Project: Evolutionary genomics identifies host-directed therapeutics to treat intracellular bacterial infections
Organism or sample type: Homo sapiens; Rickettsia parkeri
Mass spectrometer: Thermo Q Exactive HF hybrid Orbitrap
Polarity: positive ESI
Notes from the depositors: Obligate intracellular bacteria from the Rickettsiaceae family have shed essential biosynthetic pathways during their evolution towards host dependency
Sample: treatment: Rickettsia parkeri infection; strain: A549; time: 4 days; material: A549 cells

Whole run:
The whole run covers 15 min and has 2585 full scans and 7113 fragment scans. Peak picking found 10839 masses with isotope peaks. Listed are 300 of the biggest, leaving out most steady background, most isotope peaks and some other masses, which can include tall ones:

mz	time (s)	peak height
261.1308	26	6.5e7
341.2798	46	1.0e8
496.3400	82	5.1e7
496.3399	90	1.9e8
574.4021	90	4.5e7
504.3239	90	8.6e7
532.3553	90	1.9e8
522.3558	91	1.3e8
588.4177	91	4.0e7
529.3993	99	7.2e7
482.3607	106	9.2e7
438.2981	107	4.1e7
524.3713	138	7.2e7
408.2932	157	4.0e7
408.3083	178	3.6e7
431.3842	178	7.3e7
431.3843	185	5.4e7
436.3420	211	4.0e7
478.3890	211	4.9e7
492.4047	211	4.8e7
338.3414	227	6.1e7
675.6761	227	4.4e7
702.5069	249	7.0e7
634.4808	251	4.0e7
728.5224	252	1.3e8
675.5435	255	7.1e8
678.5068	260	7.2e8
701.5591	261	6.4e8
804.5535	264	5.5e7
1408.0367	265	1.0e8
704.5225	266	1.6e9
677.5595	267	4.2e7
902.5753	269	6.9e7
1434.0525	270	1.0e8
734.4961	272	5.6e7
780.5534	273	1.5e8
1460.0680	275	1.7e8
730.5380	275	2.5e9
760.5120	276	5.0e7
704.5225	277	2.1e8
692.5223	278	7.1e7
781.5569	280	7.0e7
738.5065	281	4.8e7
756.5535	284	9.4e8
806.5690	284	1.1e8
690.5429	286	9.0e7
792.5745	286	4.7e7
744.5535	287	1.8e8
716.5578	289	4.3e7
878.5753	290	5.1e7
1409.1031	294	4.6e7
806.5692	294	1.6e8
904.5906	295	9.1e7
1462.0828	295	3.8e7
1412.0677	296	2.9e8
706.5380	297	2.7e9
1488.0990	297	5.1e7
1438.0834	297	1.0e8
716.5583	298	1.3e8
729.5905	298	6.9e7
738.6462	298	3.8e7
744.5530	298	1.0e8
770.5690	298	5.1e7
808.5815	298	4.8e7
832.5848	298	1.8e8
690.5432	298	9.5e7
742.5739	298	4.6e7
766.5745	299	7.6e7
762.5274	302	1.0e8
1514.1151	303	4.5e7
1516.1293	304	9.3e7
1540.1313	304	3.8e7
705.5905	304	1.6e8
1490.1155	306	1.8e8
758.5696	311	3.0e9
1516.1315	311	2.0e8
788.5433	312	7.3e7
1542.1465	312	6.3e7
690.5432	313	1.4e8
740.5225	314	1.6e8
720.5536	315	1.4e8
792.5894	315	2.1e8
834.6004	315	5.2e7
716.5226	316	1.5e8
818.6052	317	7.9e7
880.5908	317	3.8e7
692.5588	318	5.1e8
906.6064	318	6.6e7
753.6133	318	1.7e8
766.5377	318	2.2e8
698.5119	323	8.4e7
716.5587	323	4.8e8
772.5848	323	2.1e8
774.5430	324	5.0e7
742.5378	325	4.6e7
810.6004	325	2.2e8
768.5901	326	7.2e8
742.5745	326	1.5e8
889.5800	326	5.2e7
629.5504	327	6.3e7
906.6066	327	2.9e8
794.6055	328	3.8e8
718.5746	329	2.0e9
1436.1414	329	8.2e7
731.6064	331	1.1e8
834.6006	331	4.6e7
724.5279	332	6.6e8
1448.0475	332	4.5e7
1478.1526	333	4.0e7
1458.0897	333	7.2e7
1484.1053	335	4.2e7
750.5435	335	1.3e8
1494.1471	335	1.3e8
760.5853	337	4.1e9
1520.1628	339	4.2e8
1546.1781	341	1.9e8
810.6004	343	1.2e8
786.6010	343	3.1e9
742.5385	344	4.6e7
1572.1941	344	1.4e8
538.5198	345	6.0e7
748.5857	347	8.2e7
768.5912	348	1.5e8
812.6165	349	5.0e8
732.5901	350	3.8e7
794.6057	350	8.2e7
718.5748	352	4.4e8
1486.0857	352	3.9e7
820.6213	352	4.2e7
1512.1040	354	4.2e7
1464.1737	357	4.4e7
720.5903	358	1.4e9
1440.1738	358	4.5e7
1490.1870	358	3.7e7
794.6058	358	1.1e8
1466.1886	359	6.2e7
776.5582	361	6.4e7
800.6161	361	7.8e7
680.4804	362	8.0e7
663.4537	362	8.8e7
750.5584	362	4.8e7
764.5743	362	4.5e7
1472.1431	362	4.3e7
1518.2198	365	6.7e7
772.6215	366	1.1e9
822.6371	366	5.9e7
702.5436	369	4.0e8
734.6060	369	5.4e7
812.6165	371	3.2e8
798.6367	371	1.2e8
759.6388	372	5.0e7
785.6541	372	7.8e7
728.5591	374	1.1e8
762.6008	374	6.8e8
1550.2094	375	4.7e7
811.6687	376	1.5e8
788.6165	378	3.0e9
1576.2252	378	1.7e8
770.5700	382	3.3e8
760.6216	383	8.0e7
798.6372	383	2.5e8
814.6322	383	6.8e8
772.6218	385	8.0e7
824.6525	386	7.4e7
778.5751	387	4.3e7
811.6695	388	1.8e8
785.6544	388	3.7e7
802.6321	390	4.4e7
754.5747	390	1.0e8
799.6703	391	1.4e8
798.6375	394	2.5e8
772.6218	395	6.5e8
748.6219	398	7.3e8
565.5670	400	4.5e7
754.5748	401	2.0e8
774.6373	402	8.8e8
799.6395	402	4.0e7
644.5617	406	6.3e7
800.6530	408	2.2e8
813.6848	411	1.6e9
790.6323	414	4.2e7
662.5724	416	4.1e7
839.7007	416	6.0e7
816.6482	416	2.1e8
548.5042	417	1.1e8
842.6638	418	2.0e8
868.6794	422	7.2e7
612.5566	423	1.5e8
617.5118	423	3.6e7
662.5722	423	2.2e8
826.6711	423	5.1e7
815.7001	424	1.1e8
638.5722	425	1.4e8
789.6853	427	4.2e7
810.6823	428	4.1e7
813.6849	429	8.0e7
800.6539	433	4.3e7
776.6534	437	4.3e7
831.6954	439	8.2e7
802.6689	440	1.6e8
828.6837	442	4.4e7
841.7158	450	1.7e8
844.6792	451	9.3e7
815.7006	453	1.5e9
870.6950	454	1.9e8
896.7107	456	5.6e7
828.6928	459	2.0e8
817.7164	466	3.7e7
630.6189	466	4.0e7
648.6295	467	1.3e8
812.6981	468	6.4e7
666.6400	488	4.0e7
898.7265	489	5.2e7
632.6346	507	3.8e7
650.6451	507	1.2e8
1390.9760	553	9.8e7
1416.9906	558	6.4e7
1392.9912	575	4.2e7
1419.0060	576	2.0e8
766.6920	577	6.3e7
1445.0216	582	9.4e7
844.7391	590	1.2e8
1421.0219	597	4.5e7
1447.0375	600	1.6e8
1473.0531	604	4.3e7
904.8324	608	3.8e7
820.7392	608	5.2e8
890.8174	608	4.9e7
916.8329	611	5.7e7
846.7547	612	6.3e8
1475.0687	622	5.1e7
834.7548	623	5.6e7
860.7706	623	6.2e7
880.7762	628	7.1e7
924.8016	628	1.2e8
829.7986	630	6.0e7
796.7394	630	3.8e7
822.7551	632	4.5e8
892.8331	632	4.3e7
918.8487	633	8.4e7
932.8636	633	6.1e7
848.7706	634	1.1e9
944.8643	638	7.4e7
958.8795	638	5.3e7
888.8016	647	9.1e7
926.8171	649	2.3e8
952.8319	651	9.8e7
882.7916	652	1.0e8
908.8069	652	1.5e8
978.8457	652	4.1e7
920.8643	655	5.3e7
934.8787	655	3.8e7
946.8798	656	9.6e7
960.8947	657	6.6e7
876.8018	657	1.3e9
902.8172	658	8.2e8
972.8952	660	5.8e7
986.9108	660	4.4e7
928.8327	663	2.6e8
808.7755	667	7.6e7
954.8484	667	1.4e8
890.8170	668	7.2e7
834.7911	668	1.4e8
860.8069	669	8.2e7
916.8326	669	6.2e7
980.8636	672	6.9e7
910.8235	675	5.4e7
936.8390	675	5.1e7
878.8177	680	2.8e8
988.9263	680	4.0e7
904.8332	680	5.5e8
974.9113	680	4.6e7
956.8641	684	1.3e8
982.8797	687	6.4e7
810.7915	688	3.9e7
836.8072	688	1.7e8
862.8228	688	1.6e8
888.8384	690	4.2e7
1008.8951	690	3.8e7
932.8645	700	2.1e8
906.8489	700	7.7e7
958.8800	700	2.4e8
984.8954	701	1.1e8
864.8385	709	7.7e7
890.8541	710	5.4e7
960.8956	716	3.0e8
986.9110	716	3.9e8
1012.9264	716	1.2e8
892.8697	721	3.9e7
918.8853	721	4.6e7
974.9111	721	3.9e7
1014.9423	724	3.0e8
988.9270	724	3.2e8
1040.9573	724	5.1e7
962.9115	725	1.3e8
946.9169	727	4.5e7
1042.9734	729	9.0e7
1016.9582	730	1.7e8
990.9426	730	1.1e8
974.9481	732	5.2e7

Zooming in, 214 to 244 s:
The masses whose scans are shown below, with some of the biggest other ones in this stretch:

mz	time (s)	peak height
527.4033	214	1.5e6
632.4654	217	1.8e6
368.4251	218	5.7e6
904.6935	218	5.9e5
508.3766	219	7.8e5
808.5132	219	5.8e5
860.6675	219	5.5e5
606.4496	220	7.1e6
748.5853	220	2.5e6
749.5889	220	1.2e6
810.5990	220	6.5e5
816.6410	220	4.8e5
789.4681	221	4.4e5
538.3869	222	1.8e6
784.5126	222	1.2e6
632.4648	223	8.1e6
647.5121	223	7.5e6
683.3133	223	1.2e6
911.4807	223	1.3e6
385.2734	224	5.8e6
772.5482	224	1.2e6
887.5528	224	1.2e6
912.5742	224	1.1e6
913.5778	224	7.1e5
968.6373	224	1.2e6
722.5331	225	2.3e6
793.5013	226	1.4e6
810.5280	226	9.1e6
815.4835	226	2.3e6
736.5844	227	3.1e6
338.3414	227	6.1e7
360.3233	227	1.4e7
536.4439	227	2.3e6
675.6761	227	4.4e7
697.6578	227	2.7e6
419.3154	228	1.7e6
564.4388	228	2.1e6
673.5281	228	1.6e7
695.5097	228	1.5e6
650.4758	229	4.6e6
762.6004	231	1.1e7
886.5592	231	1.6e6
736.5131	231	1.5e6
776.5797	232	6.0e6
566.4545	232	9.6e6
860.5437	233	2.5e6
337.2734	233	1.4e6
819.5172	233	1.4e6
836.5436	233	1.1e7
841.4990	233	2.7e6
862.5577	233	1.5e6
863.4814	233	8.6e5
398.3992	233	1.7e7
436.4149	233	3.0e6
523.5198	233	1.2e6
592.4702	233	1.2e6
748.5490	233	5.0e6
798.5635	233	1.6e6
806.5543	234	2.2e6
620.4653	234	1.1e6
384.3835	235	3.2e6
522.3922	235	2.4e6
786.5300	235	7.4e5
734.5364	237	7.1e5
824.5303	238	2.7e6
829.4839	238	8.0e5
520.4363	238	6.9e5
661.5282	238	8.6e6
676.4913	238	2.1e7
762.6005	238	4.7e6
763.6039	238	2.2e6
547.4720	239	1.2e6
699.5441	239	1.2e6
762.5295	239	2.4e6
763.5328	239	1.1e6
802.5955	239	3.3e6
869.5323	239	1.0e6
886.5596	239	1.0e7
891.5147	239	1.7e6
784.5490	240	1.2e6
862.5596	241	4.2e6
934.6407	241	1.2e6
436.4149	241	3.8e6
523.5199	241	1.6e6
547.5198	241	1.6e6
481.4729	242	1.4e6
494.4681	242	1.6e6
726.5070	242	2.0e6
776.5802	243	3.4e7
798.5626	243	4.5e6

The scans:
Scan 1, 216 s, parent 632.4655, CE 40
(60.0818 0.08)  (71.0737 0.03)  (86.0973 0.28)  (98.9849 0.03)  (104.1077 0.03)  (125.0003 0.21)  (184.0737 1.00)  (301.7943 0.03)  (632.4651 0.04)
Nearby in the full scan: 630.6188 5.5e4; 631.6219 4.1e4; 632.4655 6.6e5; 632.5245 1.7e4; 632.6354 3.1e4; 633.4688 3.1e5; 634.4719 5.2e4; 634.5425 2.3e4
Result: A weak lead: LPC 26:2, C34H66NO7P, [M+H]+.
Annotated peaks: 60.0818: C3H10N+ | 86.0973: C5H12N+ | 125.0003: C2H6O4P+ | 184.0737: C5H15NO4P+ | 632.4651: C34H67NO7P+ (precursor)

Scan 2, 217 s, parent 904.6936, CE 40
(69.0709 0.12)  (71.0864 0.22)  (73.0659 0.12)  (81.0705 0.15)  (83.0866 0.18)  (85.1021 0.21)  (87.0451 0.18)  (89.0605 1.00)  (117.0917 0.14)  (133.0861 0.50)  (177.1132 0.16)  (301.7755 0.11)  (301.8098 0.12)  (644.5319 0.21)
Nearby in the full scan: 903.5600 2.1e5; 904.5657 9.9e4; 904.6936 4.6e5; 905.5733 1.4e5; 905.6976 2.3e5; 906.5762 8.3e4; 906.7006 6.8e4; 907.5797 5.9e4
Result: C46H98NO15+; most likely C46H94O15 as [M+NH4]+. No structure assigned. Class: Organooxygen compounds.
Annotated peaks: 69.0709: C5H9+ | 71.0864: C5H11+ | 73.0659: C4H9O+ | 81.0705: C6H9+ | 83.0866: C6H11+ | 85.1021: C6H13+ | 87.0451: C4H7O2+ | 89.0605: C4H9O2+ | 117.0917: C6H13O2+ | 133.0861: C6H13O3+ | 177.1132: C8H17O4+
Possible structures for C46H94O15 [M+NH4]+ (probability): CCCCCCCCCCCCCCCCCCOCCOCCOCCOCCOCCOCCOCCOCCOCCOCCOCCOCCOCCOCCO 0.49 | not listed 0.51

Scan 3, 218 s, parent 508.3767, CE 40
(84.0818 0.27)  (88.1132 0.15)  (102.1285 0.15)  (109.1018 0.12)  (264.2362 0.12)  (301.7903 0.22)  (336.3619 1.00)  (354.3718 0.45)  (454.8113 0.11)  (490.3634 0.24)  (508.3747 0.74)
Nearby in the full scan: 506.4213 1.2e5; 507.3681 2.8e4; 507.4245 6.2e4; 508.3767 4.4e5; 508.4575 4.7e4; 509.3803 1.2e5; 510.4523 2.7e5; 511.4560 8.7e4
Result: Low-mass fragments fit 109.1018 C8H13+, 102.1285 C6H16N+, 88.1132 C5H14N+, 84.0818 C5H10N+. Commonly read as 84.0818 (lysine or pipecolate immonium), though other structures fit.

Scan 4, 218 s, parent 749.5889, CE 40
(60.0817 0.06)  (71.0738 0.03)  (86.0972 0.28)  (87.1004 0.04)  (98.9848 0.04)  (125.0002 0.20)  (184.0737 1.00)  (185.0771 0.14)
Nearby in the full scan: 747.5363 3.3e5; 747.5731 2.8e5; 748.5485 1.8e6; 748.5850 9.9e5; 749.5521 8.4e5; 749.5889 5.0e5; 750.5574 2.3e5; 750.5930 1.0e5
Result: [M+H]+ of PC 33:0, C41H82NO8P. What was isolated is the M+1 isotope of that ion. The spectrum may be mixed.

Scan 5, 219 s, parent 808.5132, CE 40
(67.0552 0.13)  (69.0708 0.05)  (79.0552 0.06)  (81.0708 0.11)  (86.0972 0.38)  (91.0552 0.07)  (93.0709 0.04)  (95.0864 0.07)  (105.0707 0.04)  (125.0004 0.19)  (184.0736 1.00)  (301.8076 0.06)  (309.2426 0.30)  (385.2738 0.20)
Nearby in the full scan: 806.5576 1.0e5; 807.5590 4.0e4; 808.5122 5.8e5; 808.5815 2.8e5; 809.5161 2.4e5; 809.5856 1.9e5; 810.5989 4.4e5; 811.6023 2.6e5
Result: Likely the lipid PS 38:6 (C44H74NO10P, [M+H]+).
Annotated peaks: 67.0552: C5H7+ | 69.0708: C5H9+ | 79.0552: C6H7+ | 81.0708: C6H9+ | 86.0972: C5H12N+ | 91.0552: C7H7+ | 93.0709: C7H9+ | 95.0864: C7H11+ | 105.0707: C8H9+ | 125.0004: C2H6O4P+ | 184.0736: C5H15NO4P+ | 385.2738: C18H42O6P+

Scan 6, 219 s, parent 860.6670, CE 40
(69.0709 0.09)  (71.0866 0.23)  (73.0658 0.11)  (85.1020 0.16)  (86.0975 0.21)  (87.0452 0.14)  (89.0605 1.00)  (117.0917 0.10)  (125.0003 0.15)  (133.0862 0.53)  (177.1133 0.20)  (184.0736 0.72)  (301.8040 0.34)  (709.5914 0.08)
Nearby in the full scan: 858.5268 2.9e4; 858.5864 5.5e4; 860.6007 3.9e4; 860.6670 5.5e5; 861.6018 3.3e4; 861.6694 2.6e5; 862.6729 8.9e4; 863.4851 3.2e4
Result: Low-mass fragments fit 117.0917 C6H13O2+, 89.0605 C4H9O2+, 87.0452 C4H7O2+, 86.0975 C5H12N+, 85.1020 C6H13+, 73.0658 C4H9O+, 69.0709 C5H9+. Commonly read as 89.0605 (polyethylene glycol unit), though other structures fit.

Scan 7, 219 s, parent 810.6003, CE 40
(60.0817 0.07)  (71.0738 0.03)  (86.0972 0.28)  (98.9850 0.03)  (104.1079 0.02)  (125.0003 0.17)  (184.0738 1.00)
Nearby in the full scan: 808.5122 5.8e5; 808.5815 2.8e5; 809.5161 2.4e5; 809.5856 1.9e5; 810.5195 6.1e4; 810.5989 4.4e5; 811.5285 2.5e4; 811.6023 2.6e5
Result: [M+H]+ of PC 38:4, C46H84NO8P (rule-based lipid annotation). Only the total of carbons and double bonds is known.
Annotated peaks: 60.0817: C3H10N+ | 86.0972: C5H12N+ | 125.0003: C2H6O4P+ | 184.0738: C5H15NO4P+

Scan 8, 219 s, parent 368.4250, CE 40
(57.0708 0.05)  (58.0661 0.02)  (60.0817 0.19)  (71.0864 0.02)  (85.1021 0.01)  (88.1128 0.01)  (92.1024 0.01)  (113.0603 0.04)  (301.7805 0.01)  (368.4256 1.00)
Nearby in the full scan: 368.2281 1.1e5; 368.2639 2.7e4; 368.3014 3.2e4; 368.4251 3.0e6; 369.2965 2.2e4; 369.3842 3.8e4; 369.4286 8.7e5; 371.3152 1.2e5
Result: [M]+ of C25H54N; probably docosyl(trimethyl)azanium, CCCCCCCCCCCCCCCCCCCCCC[N+](C)(C)C or a near isomer.
Annotated peaks: 57.0708: C4H9+ | 58.0661: C3H8N+ | 60.0817: C3H10N+ | 71.0864: C5H11+ | 85.1021: C6H13+ | 368.4256: C25H54N+ (precursor)

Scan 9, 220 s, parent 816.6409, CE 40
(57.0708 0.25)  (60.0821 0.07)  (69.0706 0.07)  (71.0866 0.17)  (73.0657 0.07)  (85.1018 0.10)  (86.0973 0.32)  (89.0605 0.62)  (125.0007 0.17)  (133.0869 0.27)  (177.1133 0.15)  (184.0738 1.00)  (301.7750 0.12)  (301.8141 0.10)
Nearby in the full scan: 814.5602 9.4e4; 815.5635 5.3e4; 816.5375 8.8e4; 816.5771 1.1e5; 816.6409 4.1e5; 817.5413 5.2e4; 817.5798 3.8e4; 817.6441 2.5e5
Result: Low-mass fragments fit 133.0869 C6H13O3+, 89.0605 C4H9O2+, 86.0973 C5H12N+, 85.1018 C6H13+, 73.0657 C4H9O+, 69.0706 C5H9+, 57.0708 C4H9+. Commonly read as 133.0869 (polyethylene glycol unit), 89.0605 (polyethylene glycol unit), though other structures fit.

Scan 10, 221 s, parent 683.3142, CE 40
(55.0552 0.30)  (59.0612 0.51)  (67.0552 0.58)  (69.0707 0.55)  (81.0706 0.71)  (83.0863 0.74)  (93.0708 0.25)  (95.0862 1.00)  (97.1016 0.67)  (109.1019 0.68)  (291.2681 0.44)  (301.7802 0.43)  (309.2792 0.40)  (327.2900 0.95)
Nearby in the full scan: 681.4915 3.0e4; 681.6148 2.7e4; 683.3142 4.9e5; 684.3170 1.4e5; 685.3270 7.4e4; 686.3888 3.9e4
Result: Low-mass fragments fit 109.1019 C8H13+, 97.1016 C7H13+, 95.0862 C7H11+, 93.0708 C7H9+, 83.0863 C6H11+, 81.0706 C6H9+, 69.0707 C5H9+, 67.0552 C5H7+, 59.0612 C2H7N2+.

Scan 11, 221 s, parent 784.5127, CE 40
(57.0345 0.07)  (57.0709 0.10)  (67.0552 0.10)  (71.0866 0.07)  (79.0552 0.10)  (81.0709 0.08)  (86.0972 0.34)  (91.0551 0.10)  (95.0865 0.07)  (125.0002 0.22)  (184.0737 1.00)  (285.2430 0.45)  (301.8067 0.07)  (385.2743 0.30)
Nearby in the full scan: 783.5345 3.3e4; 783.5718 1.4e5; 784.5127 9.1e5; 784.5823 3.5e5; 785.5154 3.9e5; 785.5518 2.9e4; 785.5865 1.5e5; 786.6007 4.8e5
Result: C42H75NO10P+; most likely C42H74NO10P as [M+H]+. No structure assigned.
Annotated peaks: 57.0345: C3H5O+ | 57.0709: C4H9+ | 67.0552: C5H7+ | 71.0866: C5H11+ | 79.0552: C6H7+ | 81.0709: C6H9+ | 86.0972: C5H12N+ | 91.0551: C7H7+ | 95.0865: C7H11+ | 125.0002: C2H6O4P+ | 184.0737: C5H15NO4P+ | 385.2743: C18H42O6P+

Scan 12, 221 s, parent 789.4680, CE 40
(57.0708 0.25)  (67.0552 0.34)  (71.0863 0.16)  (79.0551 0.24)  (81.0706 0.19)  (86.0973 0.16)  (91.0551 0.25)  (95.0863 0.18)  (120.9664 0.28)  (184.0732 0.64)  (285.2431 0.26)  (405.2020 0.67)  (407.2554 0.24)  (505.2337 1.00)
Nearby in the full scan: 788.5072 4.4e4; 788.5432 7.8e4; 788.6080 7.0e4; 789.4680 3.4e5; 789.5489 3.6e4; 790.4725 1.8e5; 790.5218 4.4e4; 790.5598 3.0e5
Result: Low-mass fragments fit 95.0863 C7H11+, 91.0551 C7H7+, 86.0973 C5H12N+, 81.0706 C6H9+, 79.0551 C6H7+, 71.0863 C5H11+, 67.0552 C5H7+. Commonly read as 91.0551 (benzyl or tropylium), though other structures fit.

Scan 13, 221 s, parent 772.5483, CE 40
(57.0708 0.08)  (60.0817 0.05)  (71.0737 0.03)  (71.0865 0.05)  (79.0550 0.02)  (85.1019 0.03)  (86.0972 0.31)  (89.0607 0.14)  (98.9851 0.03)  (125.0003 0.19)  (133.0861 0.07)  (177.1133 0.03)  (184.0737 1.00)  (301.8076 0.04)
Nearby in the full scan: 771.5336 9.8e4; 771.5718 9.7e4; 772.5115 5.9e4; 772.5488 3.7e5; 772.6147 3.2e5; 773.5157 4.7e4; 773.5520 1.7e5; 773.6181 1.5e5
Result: Likely the lipid PC 34:3;O (C42H78NO9P, [M+H]+). The spectrum may be mixed.
Annotated peaks: 57.0708: C4H9+ | 60.0817: C3H10N+ | 71.0865: C5H11+ | 86.0972: C5H12N+ | 125.0003: C2H6O4P+ | 184.0737: C5H15NO4P+

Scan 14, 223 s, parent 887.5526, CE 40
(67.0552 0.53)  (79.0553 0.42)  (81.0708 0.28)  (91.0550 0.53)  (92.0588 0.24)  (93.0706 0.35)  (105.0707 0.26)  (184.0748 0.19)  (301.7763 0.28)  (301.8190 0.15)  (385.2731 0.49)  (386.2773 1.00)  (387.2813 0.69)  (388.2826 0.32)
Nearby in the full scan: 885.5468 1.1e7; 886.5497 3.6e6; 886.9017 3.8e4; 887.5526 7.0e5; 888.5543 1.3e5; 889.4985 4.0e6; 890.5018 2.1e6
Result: Low-mass fragments fit 105.0707 C8H9+, 93.0706 C7H9+, 91.0550 C7H7+, 81.0708 C6H9+, 79.0553 C6H7+, 67.0552 C5H7+. Commonly read as 91.0550 (benzyl or tropylium), though other structures fit.

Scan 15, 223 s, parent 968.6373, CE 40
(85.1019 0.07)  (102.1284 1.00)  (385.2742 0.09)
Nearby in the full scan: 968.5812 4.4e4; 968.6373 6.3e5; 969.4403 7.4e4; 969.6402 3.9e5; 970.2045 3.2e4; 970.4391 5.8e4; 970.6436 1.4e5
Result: Low-mass fragments fit 102.1284 C6H16N+, 85.1019 C6H13+.

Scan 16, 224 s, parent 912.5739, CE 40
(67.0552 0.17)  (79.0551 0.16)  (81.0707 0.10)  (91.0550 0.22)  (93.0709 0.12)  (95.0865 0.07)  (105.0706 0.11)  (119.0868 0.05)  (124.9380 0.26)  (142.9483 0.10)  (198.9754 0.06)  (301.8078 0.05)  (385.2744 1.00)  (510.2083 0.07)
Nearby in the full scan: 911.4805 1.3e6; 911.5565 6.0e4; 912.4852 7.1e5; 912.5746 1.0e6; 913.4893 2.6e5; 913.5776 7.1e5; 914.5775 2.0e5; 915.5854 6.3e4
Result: Low-mass fragments fit 119.0868 C9H11+, 105.0706 C8H9+, 95.0865 C7H11+, 93.0709 C7H9+, 91.0550 C7H7+, 81.0707 C6H9+, 79.0551 C6H7+, 67.0552 C5H7+. Commonly read as 91.0550 (benzyl or tropylium), though other structures fit.

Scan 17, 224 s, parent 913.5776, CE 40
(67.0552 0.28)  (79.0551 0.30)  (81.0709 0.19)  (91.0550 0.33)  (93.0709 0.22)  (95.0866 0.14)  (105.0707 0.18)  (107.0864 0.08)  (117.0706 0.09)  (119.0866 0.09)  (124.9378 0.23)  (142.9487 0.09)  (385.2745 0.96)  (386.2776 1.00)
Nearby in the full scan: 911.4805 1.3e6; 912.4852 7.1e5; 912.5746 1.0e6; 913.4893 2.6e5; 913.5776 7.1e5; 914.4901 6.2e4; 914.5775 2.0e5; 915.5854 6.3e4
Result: Low-mass fragments fit 119.0866 C9H11+, 117.0706 C9H9+, 107.0864 C8H11+, 105.0707 C8H9+, 95.0866 C7H11+, 93.0709 C7H9+, 91.0550 C7H7+, 81.0709 C6H9+, 79.0551 C6H7+, 67.0552 C5H7+. Commonly read as 91.0550 (benzyl or tropylium), though other structures fit.

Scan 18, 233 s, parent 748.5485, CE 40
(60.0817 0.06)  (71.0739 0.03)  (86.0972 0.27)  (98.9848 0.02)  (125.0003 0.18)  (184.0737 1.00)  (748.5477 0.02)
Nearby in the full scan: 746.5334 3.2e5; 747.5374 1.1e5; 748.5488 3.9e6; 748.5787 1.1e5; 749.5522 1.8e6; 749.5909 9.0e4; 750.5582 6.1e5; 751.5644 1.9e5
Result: Likely the lipid PC 32:1;O (C40H78NO9P, [M+H]+).
Annotated peaks: 60.0817: C3H10N+ | 86.0972: C5H12N+ | 125.0003: C2H6O4P+ | 184.0737: C5H15NO4P+ | 748.5477: C40H79NO9P+ (precursor)

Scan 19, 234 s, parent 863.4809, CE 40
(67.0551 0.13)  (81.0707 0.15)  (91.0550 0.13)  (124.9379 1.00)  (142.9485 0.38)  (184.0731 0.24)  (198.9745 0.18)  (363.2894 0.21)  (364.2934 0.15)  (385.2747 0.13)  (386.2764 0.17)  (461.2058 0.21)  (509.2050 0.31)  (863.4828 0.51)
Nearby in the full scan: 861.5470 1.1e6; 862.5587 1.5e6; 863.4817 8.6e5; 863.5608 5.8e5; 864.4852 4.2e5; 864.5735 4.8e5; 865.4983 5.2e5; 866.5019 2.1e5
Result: Low-mass fragments fit 91.0550 C7H7+, 81.0707 C6H9+, 67.0551 C5H7+.

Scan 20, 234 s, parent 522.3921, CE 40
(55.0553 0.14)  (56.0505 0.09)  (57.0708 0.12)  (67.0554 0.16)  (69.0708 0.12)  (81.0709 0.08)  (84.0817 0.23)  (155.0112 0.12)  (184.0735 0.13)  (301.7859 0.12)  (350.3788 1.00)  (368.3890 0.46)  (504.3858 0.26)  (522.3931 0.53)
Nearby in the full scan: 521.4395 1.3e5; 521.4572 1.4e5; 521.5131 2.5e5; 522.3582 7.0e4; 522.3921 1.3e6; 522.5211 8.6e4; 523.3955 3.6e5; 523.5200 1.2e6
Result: Ion formula C27H57NO6P+; adduct and structure open. This scan alone may not settle the call.

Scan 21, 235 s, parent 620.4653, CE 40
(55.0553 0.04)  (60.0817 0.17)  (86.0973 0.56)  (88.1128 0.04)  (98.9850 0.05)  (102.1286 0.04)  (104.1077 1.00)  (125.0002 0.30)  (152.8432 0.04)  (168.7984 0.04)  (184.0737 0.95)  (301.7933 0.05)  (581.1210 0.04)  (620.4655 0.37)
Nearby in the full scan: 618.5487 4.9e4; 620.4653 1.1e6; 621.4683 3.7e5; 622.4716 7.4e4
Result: C33H67NO7P+; most likely C33H66NO7P as [M+H]+. No structure assigned.
Annotated peaks: 55.0553: C4H7+ | 60.0817: C3H10N+ | 86.0973: C5H12N+ | 88.1128: C5H14N+ | 98.9850: H4O4P+ | 102.1286: C6H16N+ | 104.1077: C5H14NO+ | 125.0002: C2H6O4P+ | 184.0737: C5H15NO4P+ | 620.4655: C33H67NO7P+ (precursor)

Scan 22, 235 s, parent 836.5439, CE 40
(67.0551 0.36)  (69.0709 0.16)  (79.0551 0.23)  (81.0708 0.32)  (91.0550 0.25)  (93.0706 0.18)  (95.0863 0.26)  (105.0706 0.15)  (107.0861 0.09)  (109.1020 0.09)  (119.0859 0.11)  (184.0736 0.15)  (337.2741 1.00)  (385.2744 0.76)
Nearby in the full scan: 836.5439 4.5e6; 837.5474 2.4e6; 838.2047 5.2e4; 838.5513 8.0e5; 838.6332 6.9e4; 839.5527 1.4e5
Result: Ion formula C46H79NO10P+; adduct and structure open.
Annotated peaks: 67.0551: C5H7+ | 69.0709: C5H9+ | 79.0551: C6H7+ | 81.0708: C6H9+ | 91.0550: C7H7+ | 93.0706: C7H9+ | 95.0863: C7H11+ | 105.0706: C8H9+ | 107.0861: C8H11+ | 109.1020: C8H13+ | 119.0859: C9H11+ | 184.0736: C5H15NO4P+ | 385.2744: C18H42O6P+

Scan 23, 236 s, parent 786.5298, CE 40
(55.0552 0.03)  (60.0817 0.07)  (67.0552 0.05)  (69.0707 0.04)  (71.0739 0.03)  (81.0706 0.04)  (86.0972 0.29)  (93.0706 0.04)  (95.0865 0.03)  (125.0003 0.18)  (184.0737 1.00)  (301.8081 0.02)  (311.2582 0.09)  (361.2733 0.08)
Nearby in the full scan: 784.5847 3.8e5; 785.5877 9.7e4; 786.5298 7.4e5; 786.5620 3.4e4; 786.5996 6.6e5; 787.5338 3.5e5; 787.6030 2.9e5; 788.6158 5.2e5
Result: Likely the lipid PC 34:4;O2 (C42H76NO10P, [M+H]+).
Annotated peaks: 60.0817: C3H10N+ | 67.0552: C5H7+ | 81.0706: C6H9+ | 86.0972: C5H12N+ | 125.0003: C2H6O4P+ | 184.0737: C5H15NO4P+

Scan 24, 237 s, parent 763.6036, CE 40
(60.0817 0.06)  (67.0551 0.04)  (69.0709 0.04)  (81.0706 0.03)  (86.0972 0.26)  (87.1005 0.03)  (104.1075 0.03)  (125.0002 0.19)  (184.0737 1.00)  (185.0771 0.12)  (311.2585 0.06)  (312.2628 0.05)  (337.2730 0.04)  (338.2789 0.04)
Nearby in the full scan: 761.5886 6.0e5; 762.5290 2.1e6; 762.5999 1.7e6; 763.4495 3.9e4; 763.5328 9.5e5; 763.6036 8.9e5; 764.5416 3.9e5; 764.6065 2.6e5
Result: Likely the lipid PC 34:0 (C42H84NO8P, [M+H]+). What was isolated is the M+1 isotope of that ion. The spectrum may be mixed.

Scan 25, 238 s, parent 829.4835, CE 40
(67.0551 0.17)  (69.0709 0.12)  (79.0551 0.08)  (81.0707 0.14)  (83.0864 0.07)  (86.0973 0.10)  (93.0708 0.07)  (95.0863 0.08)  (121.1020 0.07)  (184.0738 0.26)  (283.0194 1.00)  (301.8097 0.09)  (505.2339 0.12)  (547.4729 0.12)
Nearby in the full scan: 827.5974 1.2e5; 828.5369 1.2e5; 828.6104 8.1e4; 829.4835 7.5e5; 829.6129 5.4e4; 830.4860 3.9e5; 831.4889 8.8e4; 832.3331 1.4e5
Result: Low-mass fragments fit 121.1020 C9H13+, 95.0863 C7H11+, 93.0708 C7H9+, 86.0973 C5H12N+, 83.0864 C6H11+, 81.0707 C6H9+, 79.0551 C6H7+, 69.0709 C5H9+, 67.0551 C5H7+.

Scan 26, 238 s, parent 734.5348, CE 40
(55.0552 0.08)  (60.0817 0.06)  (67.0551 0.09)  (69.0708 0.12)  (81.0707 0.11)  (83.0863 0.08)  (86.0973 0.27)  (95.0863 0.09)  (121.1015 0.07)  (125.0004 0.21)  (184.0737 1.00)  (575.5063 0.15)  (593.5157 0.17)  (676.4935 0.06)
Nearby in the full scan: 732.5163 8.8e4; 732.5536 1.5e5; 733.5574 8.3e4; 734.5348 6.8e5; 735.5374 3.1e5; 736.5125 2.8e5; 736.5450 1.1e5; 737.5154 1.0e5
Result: Tentative formulas, best first: C39H77NO9P+ 0.49. Low-mass fragments fit 121.1015 C9H13+, 95.0863 C7H11+, 86.0973 C5H12N+, 83.0863 C6H11+, 81.0707 C6H9+, 69.0708 C5H9+, 67.0551 C5H7+, 60.0817 C3H10N+.

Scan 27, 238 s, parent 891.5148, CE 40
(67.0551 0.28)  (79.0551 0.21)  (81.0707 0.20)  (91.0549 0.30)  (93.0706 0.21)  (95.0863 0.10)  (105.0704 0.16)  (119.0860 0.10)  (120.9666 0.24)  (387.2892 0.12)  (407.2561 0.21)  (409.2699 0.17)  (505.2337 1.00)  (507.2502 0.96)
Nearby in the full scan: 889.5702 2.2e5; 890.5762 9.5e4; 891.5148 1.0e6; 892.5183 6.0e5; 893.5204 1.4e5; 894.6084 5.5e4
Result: Ion formula probably C50H77NaO10P+. Class: Glycerophospholipids.
Annotated peaks: 67.0551: C5H7+ | 79.0551: C6H7+ | 81.0707: C6H9+ | 91.0549: C7H7+ | 93.0706: C7H9+ | 95.0863: C7H11+ | 105.0704: C8H9+ | 119.0860: C9H11+ | 387.2892: C23H40NaO3+ | 407.2561: C18H41NaO6P+ | 507.2502: C25H41NaO7P+

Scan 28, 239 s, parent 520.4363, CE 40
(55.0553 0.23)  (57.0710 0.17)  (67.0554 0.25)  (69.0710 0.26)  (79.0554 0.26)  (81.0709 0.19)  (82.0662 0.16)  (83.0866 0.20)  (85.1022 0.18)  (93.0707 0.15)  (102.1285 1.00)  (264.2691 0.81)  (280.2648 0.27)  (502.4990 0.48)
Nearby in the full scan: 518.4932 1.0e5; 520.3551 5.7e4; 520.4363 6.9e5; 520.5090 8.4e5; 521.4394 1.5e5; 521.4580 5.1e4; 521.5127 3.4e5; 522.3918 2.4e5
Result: Ion formula probably C32H58NO4+. The call may need more than this one scan. The spectrum may be mixed.
Annotated peaks: 55.0553: C4H7+ | 57.0710: C4H9+ | 67.0554: C5H7+ | 69.0710: C5H9+ | 79.0554: C6H7+ | 81.0709: C6H9+ | 83.0866: C6H11+ | 85.1022: C6H13+ | 93.0707: C7H9+ | 280.2648: C18H34NO+

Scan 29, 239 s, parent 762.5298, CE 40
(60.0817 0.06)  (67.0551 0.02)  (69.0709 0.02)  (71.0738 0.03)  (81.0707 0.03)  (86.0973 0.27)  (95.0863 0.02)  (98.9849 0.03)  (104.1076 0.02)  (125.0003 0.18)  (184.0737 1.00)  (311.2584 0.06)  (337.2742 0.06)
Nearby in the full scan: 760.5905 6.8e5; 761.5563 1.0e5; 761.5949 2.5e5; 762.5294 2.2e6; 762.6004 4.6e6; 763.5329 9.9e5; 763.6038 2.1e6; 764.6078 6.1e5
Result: Likely the lipid PS 34:1 (C40H76NO10P, [M+H]+). The spectrum may be mixed.
Annotated peaks: 60.0817: C3H10N+ | 86.0973: C5H12N+ | 125.0003: C2H6O4P+ | 184.0737: C5H15NO4P+

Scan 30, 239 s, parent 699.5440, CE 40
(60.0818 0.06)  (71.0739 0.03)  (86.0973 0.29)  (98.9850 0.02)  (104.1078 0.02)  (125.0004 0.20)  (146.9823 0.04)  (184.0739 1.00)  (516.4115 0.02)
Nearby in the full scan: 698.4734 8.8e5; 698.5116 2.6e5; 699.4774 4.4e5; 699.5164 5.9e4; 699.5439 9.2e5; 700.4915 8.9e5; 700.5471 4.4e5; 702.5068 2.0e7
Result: C39H76N2O6P+; most likely C39H75N2O6P as [M+H]+. No structure assigned.
Annotated peaks: 60.0818: C3H10N+ | 86.0973: C5H12N+ | 125.0004: C2H6O4P+ | 184.0739: C5H15NO4P+

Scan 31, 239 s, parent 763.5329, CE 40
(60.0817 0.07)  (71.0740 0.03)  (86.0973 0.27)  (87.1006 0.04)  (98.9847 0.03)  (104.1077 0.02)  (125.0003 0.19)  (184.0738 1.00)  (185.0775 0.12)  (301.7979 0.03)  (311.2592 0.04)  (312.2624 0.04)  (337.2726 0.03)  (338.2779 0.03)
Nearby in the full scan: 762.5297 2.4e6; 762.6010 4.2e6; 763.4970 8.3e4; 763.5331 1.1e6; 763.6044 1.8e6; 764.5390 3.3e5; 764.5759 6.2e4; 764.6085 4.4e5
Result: Likely the lipid PS 34:1 (C40H76NO10P, [M+H]+). What was isolated is the M+1 isotope of that ion. The spectrum may be mixed.

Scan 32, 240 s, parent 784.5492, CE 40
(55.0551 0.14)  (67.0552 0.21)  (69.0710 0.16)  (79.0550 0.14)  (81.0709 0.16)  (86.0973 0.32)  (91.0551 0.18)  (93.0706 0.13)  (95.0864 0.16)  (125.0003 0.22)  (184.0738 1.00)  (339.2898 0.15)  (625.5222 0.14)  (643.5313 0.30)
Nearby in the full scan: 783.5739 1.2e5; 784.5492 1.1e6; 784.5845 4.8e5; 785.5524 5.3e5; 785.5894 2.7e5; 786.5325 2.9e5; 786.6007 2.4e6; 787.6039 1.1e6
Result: Ion formula probably C43H79NO9P+.
Annotated peaks: 55.0551: C4H7+ | 67.0552: C5H7+ | 69.0710: C5H9+ | 79.0550: C6H7+ | 81.0709: C6H9+ | 86.0973: C5H12N+ | 91.0551: C7H7+ | 93.0706: C7H9+ | 95.0864: C7H11+ | 125.0003: C2H6O4P+ | 184.0738: C5H15NO4P+

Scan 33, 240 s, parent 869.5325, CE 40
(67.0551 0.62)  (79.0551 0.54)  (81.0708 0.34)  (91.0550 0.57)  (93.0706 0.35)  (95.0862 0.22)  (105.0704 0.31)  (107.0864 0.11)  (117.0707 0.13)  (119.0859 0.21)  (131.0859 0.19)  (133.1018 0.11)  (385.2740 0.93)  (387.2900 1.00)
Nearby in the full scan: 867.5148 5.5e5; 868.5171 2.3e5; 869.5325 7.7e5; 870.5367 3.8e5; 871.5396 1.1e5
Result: Comes out with scan 27, and the two masses fit one molecule, C50H77O10P, as [M+Na]+ there and [M+H]+ here. The ion is then C50H78O10P+.
Annotated peaks: 67.0551: C5H7+ | 79.0551: C6H7+ | 81.0708: C6H9+ | 91.0550: C7H7+ | 93.0706: C7H9+ | 95.0862: C7H11+ | 105.0704: C8H9+ | 107.0864: C8H11+ | 117.0707: C9H9+ | 119.0859: C9H11+ | 131.0859: C10H11+ | 133.1018: C10H13+ | 385.2740: C18H42O6P+

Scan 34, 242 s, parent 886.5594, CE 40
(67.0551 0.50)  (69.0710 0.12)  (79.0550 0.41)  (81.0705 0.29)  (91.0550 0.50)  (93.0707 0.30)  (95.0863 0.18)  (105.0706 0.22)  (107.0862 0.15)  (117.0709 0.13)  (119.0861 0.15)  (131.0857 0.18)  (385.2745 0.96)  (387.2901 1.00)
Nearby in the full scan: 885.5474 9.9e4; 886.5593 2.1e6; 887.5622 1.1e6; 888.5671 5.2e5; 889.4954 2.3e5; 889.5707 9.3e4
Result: Comes out with scan 27, and the two masses fit one molecule, C50H77O10P, as [M+Na]+ there and [M+NH4]+ here. So this ion is probably C50H81NO10P+.
Annotated peaks: 67.0551: C5H7+ | 69.0710: C5H9+ | 79.0550: C6H7+ | 81.0705: C6H9+ | 91.0550: C7H7+ | 93.0707: C7H9+ | 95.0863: C7H11+ | 105.0706: C8H9+ | 107.0862: C8H11+ | 117.0709: C9H9+ | 119.0861: C9H11+ | 131.0857: C10H11+ | 385.2745: C18H42O6P+

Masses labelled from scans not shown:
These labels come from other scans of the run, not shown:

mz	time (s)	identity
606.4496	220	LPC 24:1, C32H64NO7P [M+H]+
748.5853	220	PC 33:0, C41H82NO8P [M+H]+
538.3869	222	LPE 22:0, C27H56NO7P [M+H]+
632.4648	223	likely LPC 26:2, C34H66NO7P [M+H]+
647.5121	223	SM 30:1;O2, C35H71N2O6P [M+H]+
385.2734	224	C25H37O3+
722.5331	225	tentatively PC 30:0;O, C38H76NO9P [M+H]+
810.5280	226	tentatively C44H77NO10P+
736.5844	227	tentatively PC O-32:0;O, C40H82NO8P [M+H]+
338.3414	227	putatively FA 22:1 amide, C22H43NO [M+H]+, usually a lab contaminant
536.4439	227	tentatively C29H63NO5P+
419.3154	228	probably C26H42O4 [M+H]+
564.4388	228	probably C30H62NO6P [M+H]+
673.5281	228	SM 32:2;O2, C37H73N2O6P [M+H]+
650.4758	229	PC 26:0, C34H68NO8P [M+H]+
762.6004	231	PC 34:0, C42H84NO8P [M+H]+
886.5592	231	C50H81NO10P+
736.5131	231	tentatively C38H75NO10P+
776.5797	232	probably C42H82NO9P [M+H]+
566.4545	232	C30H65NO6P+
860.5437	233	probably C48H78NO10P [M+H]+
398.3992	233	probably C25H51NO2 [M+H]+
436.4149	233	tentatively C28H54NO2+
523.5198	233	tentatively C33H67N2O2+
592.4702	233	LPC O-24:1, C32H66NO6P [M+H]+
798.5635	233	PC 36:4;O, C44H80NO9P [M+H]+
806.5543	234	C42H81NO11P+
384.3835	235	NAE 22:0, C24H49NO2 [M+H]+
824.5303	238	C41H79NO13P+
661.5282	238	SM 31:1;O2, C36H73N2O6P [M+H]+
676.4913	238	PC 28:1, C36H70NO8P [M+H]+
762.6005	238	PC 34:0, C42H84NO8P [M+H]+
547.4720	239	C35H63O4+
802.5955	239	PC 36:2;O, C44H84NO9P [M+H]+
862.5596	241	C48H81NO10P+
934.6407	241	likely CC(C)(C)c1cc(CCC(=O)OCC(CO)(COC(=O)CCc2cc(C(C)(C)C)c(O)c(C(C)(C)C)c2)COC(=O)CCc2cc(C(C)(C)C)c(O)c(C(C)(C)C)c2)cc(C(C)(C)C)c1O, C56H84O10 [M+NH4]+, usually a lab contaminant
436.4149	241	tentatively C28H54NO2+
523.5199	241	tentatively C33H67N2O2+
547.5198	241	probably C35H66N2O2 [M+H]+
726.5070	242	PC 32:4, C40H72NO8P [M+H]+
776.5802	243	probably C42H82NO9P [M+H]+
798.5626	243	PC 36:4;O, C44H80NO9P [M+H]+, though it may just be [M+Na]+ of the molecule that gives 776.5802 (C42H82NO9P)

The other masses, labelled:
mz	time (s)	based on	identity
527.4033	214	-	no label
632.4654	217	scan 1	tentatively LPC 26:2, C34H66NO7P [M+H]+
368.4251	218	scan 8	likely docosyl(trimethyl)azanium or an isomer, C25H54N [M]+, usually a lab contaminant
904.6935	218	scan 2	probably C46H94O15 [M+NH4]+
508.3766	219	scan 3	no label
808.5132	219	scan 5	likely PS 38:6, C44H74NO10P [M+H]+
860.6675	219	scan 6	no label
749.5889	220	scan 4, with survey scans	probably an isotope peak of 748.5853
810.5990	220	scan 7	PC 38:4, C46H84NO8P [M+H]+
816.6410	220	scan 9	no label
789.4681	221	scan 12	no label
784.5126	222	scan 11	probably C42H74NO10P [M+H]+
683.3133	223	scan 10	no label
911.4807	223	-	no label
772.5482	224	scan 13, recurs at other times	likely PC 34:3;O, C42H78NO9P [M+H]+ (the spectrum may be mixed) (perhaps background, or a peak's tail)
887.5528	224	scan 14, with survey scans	probably an isotope peak of 884.5436
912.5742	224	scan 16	no label
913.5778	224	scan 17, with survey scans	probably an isotope peak of 912.5742
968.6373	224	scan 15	no label
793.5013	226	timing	probably [M+H]+ of the molecule that gives 810.5280 (tentatively C44H73O10P)
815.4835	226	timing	probably [M+Na]+ of the molecule that gives 810.5280 (tentatively C44H73O10P)
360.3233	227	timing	probably [M+Na]+ of the molecule that gives 338.3414 (putatively FA 22:1 amide), usually a lab contaminant
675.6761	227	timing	probably [2M+H]+ of the molecule that gives 338.3414 (putatively FA 22:1 amide), usually a lab contaminant
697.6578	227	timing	probably [2M+Na]+ of the molecule that gives 338.3414 (putatively FA 22:1 amide), usually a lab contaminant
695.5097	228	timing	probably [M+Na]+ of the molecule that gives 673.5281 (SM 32:2;O2)
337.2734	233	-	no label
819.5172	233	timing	probably [M+H]+ of the molecule that gives 836.5436 (C46H75O10P)
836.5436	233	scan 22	C46H79NO10P+, which with 819.5172, 841.4990 and 863.4814 fits [M+NH4]+ of C46H75O10P
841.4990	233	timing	probably [M+Na]+ of the molecule that gives 836.5436 (C46H75O10P)
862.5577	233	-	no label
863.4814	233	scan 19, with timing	probably [M+2Na-H]+ of the molecule that gives 836.5436 (C46H75O10P)
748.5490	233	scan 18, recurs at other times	likely PC 32:1;O, C40H78NO9P [M+H]+ (perhaps background, or a peak's tail)
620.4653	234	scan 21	probably C33H66NO7P [M+H]+
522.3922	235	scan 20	probably C27H57NO6P+
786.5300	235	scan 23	likely PC 34:4;O2, C42H76NO10P [M+H]+
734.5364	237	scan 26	no label
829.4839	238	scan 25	no label
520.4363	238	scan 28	tentatively C32H58NO4+ (the spectrum may be mixed)
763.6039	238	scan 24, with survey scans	probably an isotope peak of 762.6005
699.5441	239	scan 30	probably C39H75N2O6P [M+H]+
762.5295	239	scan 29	likely PS 34:1, C40H76NO10P [M+H]+ (the spectrum may be mixed)
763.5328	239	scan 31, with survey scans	probably an isotope peak of 762.5295
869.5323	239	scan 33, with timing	probably [M+H]+ of the molecule that gives 886.5596 (C50H77O10P)
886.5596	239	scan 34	C50H81NO10P+, which with 869.5323 and 891.5147 fits [M+NH4]+ of C50H77O10P
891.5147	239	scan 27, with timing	probably [M+Na]+ of the molecule that gives 886.5596 (C50H77O10P)
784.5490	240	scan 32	tentatively C43H79NO9P+
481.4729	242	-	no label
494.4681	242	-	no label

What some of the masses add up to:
- At 226 s, 3 masses probably come from one molecule, C44H73O10P: 810.5280 [M+NH4]+, 793.5013 [M+H]+ and 815.4835 [M+Na]+.
- At 227 s, 4 masses probably come from one molecule, putatively FA 22:1 amide (C22H43NO), usually a lab contaminant: 338.3414 [M+H]+, 360.3233 [M+Na]+, 675.6761 [2M+H]+ and 697.6578 [2M+Na]+.
- At 228 s, 2 masses probably come from one molecule, SM 32:2;O2 (C37H73N2O6P): 673.5281 [M+H]+ and 695.5097 [M+Na]+.
- At 233 s, 4 masses probably come from one molecule, C46H75O10P: 836.5436 [M+NH4]+, 819.5172 [M+H]+, 841.4990 [M+Na]+ and 863.4814 [M+2Na-H]+.
- At 239 s, 3 masses probably come from one molecule, C50H77O10P: 886.5596 [M+NH4]+, 869.5323 [M+H]+ and 891.5147 [M+Na]+.